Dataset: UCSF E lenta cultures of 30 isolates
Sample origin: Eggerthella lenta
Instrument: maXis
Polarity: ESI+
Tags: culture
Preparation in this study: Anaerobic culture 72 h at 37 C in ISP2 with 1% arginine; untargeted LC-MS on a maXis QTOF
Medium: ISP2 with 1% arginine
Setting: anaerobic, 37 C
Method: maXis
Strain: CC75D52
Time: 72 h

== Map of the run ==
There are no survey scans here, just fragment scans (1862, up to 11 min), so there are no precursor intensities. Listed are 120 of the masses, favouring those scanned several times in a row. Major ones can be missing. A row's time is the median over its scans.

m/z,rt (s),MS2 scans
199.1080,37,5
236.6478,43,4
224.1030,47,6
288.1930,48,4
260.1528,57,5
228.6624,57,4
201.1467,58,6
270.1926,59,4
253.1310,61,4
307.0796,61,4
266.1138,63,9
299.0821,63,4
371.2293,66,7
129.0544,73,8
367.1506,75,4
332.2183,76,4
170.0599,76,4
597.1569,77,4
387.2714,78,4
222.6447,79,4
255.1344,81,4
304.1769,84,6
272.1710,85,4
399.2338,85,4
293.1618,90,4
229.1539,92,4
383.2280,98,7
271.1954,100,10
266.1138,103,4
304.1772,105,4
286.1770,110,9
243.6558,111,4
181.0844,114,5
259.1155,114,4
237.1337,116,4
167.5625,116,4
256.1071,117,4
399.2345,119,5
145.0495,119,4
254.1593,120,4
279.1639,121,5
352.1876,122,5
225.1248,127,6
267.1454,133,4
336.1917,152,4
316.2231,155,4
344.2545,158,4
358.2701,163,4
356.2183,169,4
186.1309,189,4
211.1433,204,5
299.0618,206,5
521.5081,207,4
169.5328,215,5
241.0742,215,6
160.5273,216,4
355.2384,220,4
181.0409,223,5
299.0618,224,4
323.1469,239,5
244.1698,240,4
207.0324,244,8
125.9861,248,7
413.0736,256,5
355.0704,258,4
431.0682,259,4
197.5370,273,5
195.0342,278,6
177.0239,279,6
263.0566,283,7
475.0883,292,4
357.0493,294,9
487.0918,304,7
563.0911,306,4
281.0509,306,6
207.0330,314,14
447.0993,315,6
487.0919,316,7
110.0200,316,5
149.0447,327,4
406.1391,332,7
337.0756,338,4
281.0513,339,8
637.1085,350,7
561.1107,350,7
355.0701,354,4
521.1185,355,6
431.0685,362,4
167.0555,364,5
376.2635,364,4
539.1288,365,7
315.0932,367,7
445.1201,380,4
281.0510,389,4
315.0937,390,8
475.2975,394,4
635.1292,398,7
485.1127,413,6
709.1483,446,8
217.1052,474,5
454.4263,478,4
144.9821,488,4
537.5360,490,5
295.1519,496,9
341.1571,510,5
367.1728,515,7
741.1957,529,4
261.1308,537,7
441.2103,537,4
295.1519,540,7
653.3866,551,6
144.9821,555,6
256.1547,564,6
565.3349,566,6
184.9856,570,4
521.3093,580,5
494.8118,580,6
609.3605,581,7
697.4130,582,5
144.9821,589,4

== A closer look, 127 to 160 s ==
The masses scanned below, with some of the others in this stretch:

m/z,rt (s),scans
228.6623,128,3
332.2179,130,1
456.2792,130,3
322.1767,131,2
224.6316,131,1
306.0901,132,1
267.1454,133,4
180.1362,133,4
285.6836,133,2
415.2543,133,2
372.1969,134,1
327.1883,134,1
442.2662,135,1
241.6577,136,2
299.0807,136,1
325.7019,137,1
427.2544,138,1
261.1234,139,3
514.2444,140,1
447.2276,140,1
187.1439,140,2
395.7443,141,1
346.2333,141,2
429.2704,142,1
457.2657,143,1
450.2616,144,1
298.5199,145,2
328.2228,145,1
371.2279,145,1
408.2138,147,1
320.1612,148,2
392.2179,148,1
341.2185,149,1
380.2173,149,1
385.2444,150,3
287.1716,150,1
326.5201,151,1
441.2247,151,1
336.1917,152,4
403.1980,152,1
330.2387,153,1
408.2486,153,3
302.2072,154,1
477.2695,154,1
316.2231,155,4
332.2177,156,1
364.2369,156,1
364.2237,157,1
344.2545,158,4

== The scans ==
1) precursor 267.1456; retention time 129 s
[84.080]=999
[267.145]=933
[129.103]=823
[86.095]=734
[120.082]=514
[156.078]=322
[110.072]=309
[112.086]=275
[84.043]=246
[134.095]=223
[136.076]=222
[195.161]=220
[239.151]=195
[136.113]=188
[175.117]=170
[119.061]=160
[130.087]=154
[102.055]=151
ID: Tentative composition C12H19N4O3+. A better scan would help confirm this.
Assigned peaks: 102.055 = C4H8NO2+ (loss of C8H11N3O); 110.072 = C5H8N3+ (loss of C7H11NO3); 119.061 = C7H7N2+ (loss of C5H12N2O3); 120.082 = C8H10N+ (loss of C4H9N3O3); 129.103 = C6H13N2O+ (loss of C6H6N2O2); 130.087 = C6H12NO2+ (loss of C6H7N3O); 136.076 = C8H10NO+ (loss of C4H9N3O2); 136.113 = C9H14N+ (loss of C3H5N3O3); 195.161 = C10H19N4+ (loss of C2O3); 239.151 = C11H19N4O2+ (loss of CO); 267.145 = C12H19N4O3+ (precursor)

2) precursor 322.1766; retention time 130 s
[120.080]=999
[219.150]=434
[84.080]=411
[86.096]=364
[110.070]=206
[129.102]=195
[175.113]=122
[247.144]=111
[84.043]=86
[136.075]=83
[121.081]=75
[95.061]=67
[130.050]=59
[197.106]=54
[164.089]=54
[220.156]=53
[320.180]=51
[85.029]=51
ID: Ion C16H24N3O4+, likely [M+H]+ of C16H23N3O4; structure open.

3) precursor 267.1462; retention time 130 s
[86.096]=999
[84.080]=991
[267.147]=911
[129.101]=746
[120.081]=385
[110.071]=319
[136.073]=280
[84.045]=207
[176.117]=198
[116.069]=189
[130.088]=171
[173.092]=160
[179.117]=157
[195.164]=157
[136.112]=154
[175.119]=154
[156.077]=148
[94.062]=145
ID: Tentative composition C12H19N4O3+.
Assigned peaks: 84.045 = C4H6NO+ (loss of C8H13N3O2); 84.080 = C5H10N+ (loss of C7H9N3O3); 86.096 = C5H12N+ (loss of C7H7N3O3); 110.071 = C5H8N3+ (loss of C7H11NO3); 120.081 = C8H10N+ (loss of C4H9N3O3); 129.101 = C6H13N2O+ (loss of C6H6N2O2); 136.073 = C3H10N3O3+ (loss of C9H9N); 136.112 = C9H14N+ (loss of C3H5N3O3); 156.077 = C6H10N3O2+ (loss of C6H9NO); 173.092 = C7H13N2O3+ (loss of C5H6N2); 175.119 = C6H15N4O2+ (loss of C6H4O); 179.117 = C10H15N2O+ (loss of C2H4N2O2); 267.147 = C12H19N4O3+ (precursor)

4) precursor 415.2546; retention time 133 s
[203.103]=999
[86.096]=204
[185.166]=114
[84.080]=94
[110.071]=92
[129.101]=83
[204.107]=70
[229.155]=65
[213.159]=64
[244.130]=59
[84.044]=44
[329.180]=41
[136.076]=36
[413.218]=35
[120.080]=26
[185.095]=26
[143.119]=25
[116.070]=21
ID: Tentative composition C19H35N4O6+. A better scan would help confirm this.
Assigned peaks: 84.044 = C4H6NO+; 84.080 = C5H10N+; 86.096 = C5H12N+; 110.071 = C5H8N3+; 185.166 = C10H21N2O+; 203.103 = C8H15N2O4+; 229.155 = C11H21N2O3+ (loss of C8H14N2O3); 244.130 = C10H18N3O4+ (loss of C9H17NO2)

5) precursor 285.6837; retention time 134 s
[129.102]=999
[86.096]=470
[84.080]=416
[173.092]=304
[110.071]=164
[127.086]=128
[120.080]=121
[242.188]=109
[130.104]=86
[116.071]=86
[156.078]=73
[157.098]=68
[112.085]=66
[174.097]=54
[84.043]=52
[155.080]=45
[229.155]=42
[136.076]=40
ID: By mass alone: 84.080 C5H10N+. Commonly read as 84.080 (lysine or pipecolate immonium), though other structures fit. Formula: undetermined. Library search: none.

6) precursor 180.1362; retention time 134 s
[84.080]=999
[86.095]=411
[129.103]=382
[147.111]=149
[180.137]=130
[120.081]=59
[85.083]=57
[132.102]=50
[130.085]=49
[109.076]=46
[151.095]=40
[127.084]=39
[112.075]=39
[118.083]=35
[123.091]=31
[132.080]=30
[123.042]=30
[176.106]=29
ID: By mass alone: 132.102 C6H14NO2+, 120.081 C8H10N+, 84.080 C5H10N+. Commonly read as 84.080 (lysine or pipecolate immonium), though other structures fit. Formula: undetermined. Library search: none.

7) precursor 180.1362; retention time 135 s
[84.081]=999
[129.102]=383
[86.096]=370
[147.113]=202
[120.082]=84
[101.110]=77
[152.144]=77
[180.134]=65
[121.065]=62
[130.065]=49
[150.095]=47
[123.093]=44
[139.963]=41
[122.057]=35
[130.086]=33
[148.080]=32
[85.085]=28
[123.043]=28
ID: By mass alone: 120.082 C8H10N+, 86.096 C5H12N+, 84.081 C5H10N+. Commonly read as 86.096 (leucine or isoleucine immonium), 84.081 (lysine or pipecolate immonium), though other structures fit. Formula: undetermined. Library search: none.

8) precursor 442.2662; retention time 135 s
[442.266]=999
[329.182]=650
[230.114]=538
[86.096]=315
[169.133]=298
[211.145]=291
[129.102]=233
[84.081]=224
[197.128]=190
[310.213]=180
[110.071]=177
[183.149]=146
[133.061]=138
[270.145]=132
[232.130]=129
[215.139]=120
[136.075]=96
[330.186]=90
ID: Ion C20H36N5O6+, likely [M+H]+ of C20H35N5O6; structure open.
Assigned peaks: 84.081 = C5H10N+; 86.096 = C5H12N+; 110.071 = C5H8N3+; 129.102 = C6H13N2O+; 133.061 = C4H9N2O3+; 136.075 = C8H10NO+; 169.133 = C9H17N2O+; 183.149 = C10H19N2O+; 197.128 = C10H17N2O2+; 211.145 = C11H19N2O2+; 215.139 = C10H19N2O3+; 230.114 = C9H16N3O4+; 232.130 = C9H18N3O4+; 270.145 = C12H20N3O4+ (loss of C8H16N2O2); 310.213 = C16H28N3O3+ (loss of C4H8N2O3); 329.182 = C14H25N4O5+ (loss of C6H11NO); 442.266 = C20H36N5O6+ (precursor)

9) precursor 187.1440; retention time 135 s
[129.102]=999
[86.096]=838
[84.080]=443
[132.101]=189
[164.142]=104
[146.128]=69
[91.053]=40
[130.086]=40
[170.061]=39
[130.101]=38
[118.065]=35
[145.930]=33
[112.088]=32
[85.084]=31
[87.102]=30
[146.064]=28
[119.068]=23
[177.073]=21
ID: Ion C9H19N2O2+, likely [M+H]+ of C9H18N2O2; structure open. A better scan would help confirm this.
Assigned peaks: 84.080 = C5H10N+ (loss of C4H9NO2); 86.096 = C5H12N+ (loss of C4H7NO2); 129.102 = C6H13N2O+ (loss of C3H6O)

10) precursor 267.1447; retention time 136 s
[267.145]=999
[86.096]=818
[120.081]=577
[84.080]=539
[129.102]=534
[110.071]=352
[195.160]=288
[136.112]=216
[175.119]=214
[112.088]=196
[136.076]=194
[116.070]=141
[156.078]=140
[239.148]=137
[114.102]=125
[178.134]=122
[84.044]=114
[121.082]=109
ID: Tentative composition C12H19N4O3+.
Assigned peaks: 84.080 = C5H10N+ (loss of C7H9N3O3); 86.096 = C5H12N+ (loss of C7H7N3O3); 110.071 = C5H8N3+ (loss of C7H11NO3); 114.102 = C5H12N3+ (loss of C7H7NO3); 116.070 = C5H10NO2+ (loss of C7H9N3O); 120.081 = C8H10N+ (loss of C4H9N3O3); 129.102 = C6H13N2O+ (loss of C6H6N2O2); 136.076 = C8H10NO+ (loss of C4H9N3O2); 136.112 = C9H14N+ (loss of C3H5N3O3); 175.119 = C6H15N4O2+ (loss of C6H4O); 178.134 = C10H16N3+ (loss of C2H3NO3); 195.160 = C10H19N4+ (loss of C2O3); 267.145 = C12H19N4O3+ (precursor)

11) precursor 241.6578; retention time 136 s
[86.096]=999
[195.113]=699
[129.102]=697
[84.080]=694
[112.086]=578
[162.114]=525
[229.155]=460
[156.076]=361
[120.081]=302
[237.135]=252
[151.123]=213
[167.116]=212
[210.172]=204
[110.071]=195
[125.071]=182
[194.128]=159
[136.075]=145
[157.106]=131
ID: Formula: undetermined. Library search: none.

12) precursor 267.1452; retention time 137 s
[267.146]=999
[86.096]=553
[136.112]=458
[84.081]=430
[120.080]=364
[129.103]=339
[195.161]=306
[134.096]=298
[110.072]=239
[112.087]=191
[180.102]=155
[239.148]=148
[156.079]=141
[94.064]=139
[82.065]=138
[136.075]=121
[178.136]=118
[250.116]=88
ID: Tentative composition C12H19N4O3+.
Assigned peaks: 82.065 = C5H8N+ (loss of C7H11N3O3); 84.081 = C5H10N+ (loss of C7H9N3O3); 86.096 = C5H12N+ (loss of C7H7N3O3); 94.064 = C6H8N+ (loss of C6H11N3O3); 110.072 = C5H8N3+ (loss of C7H11NO3); 112.087 = C5H10N3+ (loss of C7H9NO3); 129.103 = C6H13N2O+ (loss of C6H6N2O2); 134.096 = C9H12N+ (loss of C3H7N3O3); 136.075 = C6H8N4+•; 136.112 = C9H14N+ (loss of C3H5N3O3); 180.102 = C10H14NO2+ (loss of C2H5N3O); 195.161 = C10H19N4+ (loss of C2O3); 267.146 = C12H19N4O3+ (precursor)

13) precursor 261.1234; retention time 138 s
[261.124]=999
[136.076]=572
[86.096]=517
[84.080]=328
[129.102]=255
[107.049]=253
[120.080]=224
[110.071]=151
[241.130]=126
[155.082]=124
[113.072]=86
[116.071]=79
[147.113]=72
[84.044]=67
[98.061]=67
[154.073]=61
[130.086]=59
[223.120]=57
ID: [M+H]+ of C14H16N2O3; a weak lead is cyclo(tyrosyl-prolyl), O=C1NC(Cc2ccc(O)cc2)C(=O)N2CCCC12 or something close to it. Class: Carboxylic acids and derivatives.
Assigned peaks: 84.044 = C4H6NO+ (loss of C10H11NO2); 84.080 = C5H10N+ (loss of C9H7NO3); 86.096 = C5H12N+ (loss of C9H5NO3); 98.061 = C5H8NO+ (loss of C9H9NO2); 107.049 = C7H7O+ (loss of C7H10N2O2); 113.072 = C5H9N2O+ (loss of C9H8O2); 116.071 = C5H10NO2+ (loss of C9H7NO); 120.080 = C8H10N+ (loss of C6H7NO3); 129.102 = C6H13N2O+ (loss of C8H4O2); 130.086 = C6H12NO2+ (loss of C8H5NO); 136.076 = C8H10NO+ (loss of C6H7NO2); 155.082 = C7H11N2O2+ (loss of C7H6O); 261.124 = C14H17N2O3+ (precursor)

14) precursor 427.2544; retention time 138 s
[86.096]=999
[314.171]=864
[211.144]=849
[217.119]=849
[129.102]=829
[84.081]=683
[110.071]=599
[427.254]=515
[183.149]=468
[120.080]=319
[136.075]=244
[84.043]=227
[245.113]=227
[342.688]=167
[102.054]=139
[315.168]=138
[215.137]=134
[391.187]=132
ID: By mass alone: 110.071 C5H8N3+, 86.096 C5H12N+, 84.081 C5H10N+. Commonly read as 110.071 (histidine immonium), 86.096 (leucine or isoleucine immonium), 84.081 (lysine or pipecolate immonium), though other structures fit. Formula: undetermined. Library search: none.

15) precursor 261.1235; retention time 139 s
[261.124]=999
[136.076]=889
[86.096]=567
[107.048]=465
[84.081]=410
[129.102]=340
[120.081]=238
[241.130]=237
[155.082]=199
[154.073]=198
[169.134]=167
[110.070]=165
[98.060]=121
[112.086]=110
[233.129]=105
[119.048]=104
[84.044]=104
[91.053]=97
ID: [M+H]+ of C14H16N2O3; a weak lead is cyclo(tyrosyl-prolyl), O=C1NC(Cc2ccc(O)cc2)C(=O)N2CCCC12 or something close to it. Class: Carboxylic acids and derivatives.
Assigned peaks: 84.044 = C4H6NO+ (loss of C10H11NO2); 84.081 = C5H10N+ (loss of C9H7NO3); 86.096 = C5H12N+ (loss of C9H5NO3); 98.060 = C5H8NO+ (loss of C9H9NO2); 120.081 = C8H10N+ (loss of C6H7NO3); 129.102 = C6H13N2O+ (loss of C8H4O2); 136.076 = C8H10NO+ (loss of C6H7NO2); 154.073 = C7H10N2O2+•; 155.082 = C7H11N2O2+ (loss of C7H6O); 233.129 = C13H17N2O2+ (loss of CO); 261.124 = C14H17N2O3+ (precursor)

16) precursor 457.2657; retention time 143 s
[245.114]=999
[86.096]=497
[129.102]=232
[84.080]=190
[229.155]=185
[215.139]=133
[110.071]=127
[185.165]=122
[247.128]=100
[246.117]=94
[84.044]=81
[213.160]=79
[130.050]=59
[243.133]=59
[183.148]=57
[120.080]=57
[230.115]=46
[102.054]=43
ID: Ion C21H37N4O7+, likely [M+H]+ of C21H36N4O7; structure open.
Assigned peaks: 84.044 = C4H6NO+; 86.096 = C5H12N+; 102.054 = C4H8NO2+; 110.071 = C5H8N3+; 120.080 = C8H10N+; 129.102 = C6H13N2O+; 130.050 = C5H8NO3+; 185.165 = C10H21N2O+; 213.160 = C11H21N2O2+; 215.139 = C10H19N2O3+; 229.155 = C11H21N2O3+; 230.115 = C9H16N3O4+; 243.133 = C11H19N2O4+; 245.114 = C10H17N2O5+; 247.128 = C10H19N2O5+

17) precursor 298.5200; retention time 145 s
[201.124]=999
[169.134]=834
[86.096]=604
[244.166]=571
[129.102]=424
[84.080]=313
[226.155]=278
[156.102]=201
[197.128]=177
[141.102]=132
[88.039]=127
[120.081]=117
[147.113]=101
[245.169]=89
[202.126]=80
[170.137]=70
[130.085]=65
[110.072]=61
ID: By mass alone: 88.039 C3H6NO2+, 86.096 C5H12N+, 84.080 C5H10N+. Commonly read as 86.096 (leucine or isoleucine immonium), 84.080 (lysine or pipecolate immonium), though other structures fit. Formula: undetermined. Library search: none.

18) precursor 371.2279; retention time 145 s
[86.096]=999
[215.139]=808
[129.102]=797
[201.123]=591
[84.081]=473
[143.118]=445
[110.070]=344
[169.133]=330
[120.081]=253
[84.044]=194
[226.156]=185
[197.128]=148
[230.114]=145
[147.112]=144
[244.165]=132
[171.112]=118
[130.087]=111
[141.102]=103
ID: Ion C17H31N4O5+, likely [M+H]+ of C17H30N4O5; structure open.
Assigned peaks: 84.081 = C5H10N+; 86.096 = C5H12N+; 120.081 = C8H10N+; 129.102 = C6H13N2O+; 130.087 = C6H12NO2+; 141.102 = C7H13N2O+; 143.118 = C7H15N2O+; 147.112 = C6H15N2O2+; 169.133 = C9H17N2O+; 171.112 = C8H15N2O2+; 197.128 = C10H17N2O2+ (loss of C7H14N2O3); 201.123 = C9H17N2O3+ (loss of C8H14N2O2); 215.139 = C10H19N2O3+ (loss of C7H12N2O2); 226.156 = C11H20N3O2+ (loss of C6H11NO3); 230.114 = C9H16N3O4+ (loss of C8H15NO); 244.165 = C11H22N3O3+ (loss of C6H9NO2)

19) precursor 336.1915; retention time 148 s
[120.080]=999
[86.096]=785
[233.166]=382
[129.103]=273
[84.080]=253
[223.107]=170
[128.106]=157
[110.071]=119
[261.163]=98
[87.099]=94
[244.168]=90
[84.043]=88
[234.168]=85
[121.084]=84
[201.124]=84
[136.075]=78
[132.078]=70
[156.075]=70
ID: [M+H]+ of C17H25N3O4; a weak lead is Leu-Phe-Gly, CC(C)CC(N)C(=O)NC(Cc1ccccc1)C(=O)NCC(=O)O or something close to it. Class: Polypeptides.
Assigned peaks: 84.080 = C5H10N+; 86.096 = C5H12N+; 110.071 = C5H8N3+; 120.080 = C8H10N+; 129.103 = C6H13N2O+; 136.075 = C8H10NO+; 201.124 = C9H17N2O3+ (loss of C8H9NO); 223.107 = C11H15N2O3+ (loss of C6H11NO); 233.166 = C14H21N2O+ (loss of C3H5NO3)
Possible structures for C17H25N3O4 [M+H]+ (probability): Leu-Phe-Gly, CC(C)CC(N)C(=O)NC(Cc1ccccc1)C(=O)NCC(=O)O, p=0.38; Ile-Phe-Gly, CCC(C)C(N)C(=O)NC(Cc1ccccc1)C(=O)NCC(=O)O, p=0.07; not listed, p=0.55

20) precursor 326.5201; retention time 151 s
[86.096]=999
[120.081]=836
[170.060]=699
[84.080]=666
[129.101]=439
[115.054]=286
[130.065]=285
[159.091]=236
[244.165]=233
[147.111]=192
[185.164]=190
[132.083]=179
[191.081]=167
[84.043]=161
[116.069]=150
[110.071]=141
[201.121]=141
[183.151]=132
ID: By mass alone: 120.081 C8H10N+, 115.054 C9H7+, 110.071 C5H8N3+, 86.096 C5H12N+, 84.080 C5H10N+. Commonly read as 120.081 (phenylalanine immonium), 86.096 (leucine or isoleucine immonium), 84.080 (lysine or pipecolate immonium), though other structures fit. Formula: undetermined. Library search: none.

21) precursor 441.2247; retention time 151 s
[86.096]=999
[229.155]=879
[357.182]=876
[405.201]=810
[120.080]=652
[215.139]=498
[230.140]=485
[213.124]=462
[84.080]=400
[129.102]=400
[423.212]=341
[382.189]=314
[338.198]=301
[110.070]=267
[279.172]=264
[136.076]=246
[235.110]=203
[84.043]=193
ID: Losses from the precursor: H2O to 423.212, C6H10O5 to 279.172. Ranked ion formulas (unconfirmed): C21H33N2O8+ 0.73. If right, neutral C21H32N2O8, [M+H]+. Assuming C21H33N2O8+: assigned product ions: 423.212 C21H31N2O7+, 405.201 C21H29N2O6+, 382.189 C19H28NO7+, 357.182 C20H25N2O4+, 338.198 C18H28NO5+, 279.172 C15H23N2O3+, 230.140 C11H20NO4+, 229.155 C11H21N2O3+, 215.139 C10H19N2O3+, 213.124 C10H17N2O3+, 136.076 C8H10NO+, 129.102 C6H13N2O+, 120.080 C8H10N+, 86.096 C5H12N+, 84.080 C5H10N+. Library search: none.

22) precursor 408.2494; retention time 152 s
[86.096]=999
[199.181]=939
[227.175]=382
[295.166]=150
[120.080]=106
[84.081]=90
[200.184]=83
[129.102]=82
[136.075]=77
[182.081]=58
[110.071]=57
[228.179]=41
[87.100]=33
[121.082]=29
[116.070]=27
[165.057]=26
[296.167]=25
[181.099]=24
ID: [M+H]+ of C21H33N3O5; probably Leu-Leu-Tyr, CC(C)CC(N)C(=O)NC(CC(C)C)C(=O)NC(Cc1ccc(O)cc1)C(=O)O or a near isomer.
Assigned peaks: 84.081 = C5H10N+; 86.096 = C5H12N+; 110.071 = C5H8N3+; 120.080 = C8H10N+; 129.102 = C6H13N2O+; 136.075 = C8H10NO+; 182.081 = C9H12NO3+; 199.181 = C11H23N2O+; 227.175 = C12H23N2O2+ (loss of C9H11NO3); 295.166 = C15H23N2O4+ (loss of C6H11NO)
Possible structures for C21H33N3O5 [M+H]+ (probability): Leu-Leu-Tyr, CC(C)CC(N)C(=O)NC(CC(C)C)C(=O)NC(Cc1ccc(O)cc1)C(=O)O, p=0.07; Leu-Ile-Tyr, CCC(C)C(NC(=O)C(N)CC(C)C)C(=O)NC(Cc1ccc(O)cc1)C(=O)O, p=0.05; Ile-Leu-Tyr, CCC(C)C(N)C(=O)NC(CC(C)C)C(=O)NC(Cc1ccc(O)cc1)C(=O)O, p=0.03; not listed, p=0.85

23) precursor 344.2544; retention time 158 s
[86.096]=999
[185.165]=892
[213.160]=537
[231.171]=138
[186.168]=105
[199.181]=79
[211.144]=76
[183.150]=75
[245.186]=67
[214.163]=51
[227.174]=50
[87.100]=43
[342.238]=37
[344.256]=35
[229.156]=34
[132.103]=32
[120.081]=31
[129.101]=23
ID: [M+H]+ of C17H33N3O4; a weak lead is Val-Leu-Ile, CCC(C)C(NC(=O)C(CC(C)C)NC(=O)C(N)C(C)C)C(=O)O or something close to it. Class: Polypeptides.
Assigned peaks: 86.096 = C5H12N+; 183.150 = C10H19N2O+ (loss of C7H15NO3); 185.165 = C10H21N2O+ (loss of C7H13NO3); 199.181 = C11H23N2O+ (loss of C6H11NO3); 211.144 = C11H19N2O2+ (loss of C6H15NO2); 213.160 = C11H21N2O2+ (loss of C6H13NO2); 231.171 = C11H23N2O3+ (loss of C6H11NO); 245.186 = C12H25N2O3+ (loss of C5H9NO); 344.256 = C17H34N3O4+ (precursor)

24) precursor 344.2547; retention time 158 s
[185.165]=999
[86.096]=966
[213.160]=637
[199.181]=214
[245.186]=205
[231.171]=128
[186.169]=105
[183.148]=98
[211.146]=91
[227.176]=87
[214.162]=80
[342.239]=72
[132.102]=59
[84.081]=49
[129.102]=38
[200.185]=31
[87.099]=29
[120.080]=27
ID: [M+H]+ of C17H33N3O4; a weak lead is Val-Leu-Ile, CCC(C)C(NC(=O)C(CC(C)C)NC(=O)C(N)C(C)C)C(=O)O or something close to it.
Assigned peaks: 84.081 = C5H10N+; 86.096 = C5H12N+; 132.102 = C6H14NO2+; 183.148 = C10H19N2O+ (loss of C7H15NO3); 185.165 = C10H21N2O+ (loss of C7H13NO3); 199.181 = C11H23N2O+ (loss of C6H11NO3); 211.146 = C11H19N2O2+ (loss of C6H15NO2); 213.160 = C11H21N2O2+ (loss of C6H13NO2); 227.176 = C12H23N2O2+ (loss of C5H11NO2); 231.171 = C11H23N2O3+ (loss of C6H11NO); 245.186 = C12H25N2O3+ (loss of C5H9NO)

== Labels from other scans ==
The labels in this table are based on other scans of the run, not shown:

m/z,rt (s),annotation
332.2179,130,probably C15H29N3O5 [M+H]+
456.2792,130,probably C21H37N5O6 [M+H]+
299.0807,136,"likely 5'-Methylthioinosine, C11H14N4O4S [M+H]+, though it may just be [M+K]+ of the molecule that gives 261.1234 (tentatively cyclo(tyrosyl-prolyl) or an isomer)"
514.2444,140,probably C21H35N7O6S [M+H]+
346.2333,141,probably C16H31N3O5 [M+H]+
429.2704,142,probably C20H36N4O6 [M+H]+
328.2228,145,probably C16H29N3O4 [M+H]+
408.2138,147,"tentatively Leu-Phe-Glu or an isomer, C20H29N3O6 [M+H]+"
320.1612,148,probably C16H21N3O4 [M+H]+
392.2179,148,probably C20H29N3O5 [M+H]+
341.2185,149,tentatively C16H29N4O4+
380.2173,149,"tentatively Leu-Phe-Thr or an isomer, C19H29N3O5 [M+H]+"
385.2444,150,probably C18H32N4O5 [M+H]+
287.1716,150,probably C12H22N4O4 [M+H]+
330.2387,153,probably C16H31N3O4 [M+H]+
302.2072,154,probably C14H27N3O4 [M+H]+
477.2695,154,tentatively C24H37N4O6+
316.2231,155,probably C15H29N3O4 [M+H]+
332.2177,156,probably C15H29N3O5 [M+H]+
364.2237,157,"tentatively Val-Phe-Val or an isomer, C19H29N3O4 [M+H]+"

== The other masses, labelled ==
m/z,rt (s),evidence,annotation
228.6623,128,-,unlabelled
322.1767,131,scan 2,probably C16H23N3O4 [M+H]+
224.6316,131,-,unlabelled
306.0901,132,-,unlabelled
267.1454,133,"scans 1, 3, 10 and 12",tentatively C12H19N4O3+
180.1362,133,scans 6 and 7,unlabelled
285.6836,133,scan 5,unlabelled
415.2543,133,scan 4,tentatively C19H35N4O6+
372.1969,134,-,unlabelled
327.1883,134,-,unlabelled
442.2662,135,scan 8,probably C20H35N5O6 [M+H]+
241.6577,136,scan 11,unlabelled
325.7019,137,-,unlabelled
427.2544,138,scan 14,unlabelled
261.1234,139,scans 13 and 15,"tentatively cyclo(tyrosyl-prolyl) or an isomer, C14H16N2O3 [M+H]+"
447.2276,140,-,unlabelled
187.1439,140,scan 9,probably C9H18N2O2 [M+H]+
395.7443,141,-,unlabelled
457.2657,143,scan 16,probably C21H36N4O7 [M+H]+
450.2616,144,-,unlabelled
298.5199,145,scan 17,unlabelled
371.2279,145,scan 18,probably C17H30N4O5 [M+H]+
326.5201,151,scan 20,unlabelled
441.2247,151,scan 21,unlabelled
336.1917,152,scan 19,"tentatively Leu-Phe-Gly or an isomer, C17H25N3O4 [M+H]+"
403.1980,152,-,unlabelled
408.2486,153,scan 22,"likely Leu-Leu-Tyr or an isomer, C21H33N3O5 [M+H]+"
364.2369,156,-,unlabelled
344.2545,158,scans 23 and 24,"tentatively Val-Leu-Ile or an isomer, C17H33N3O4 [M+H]+"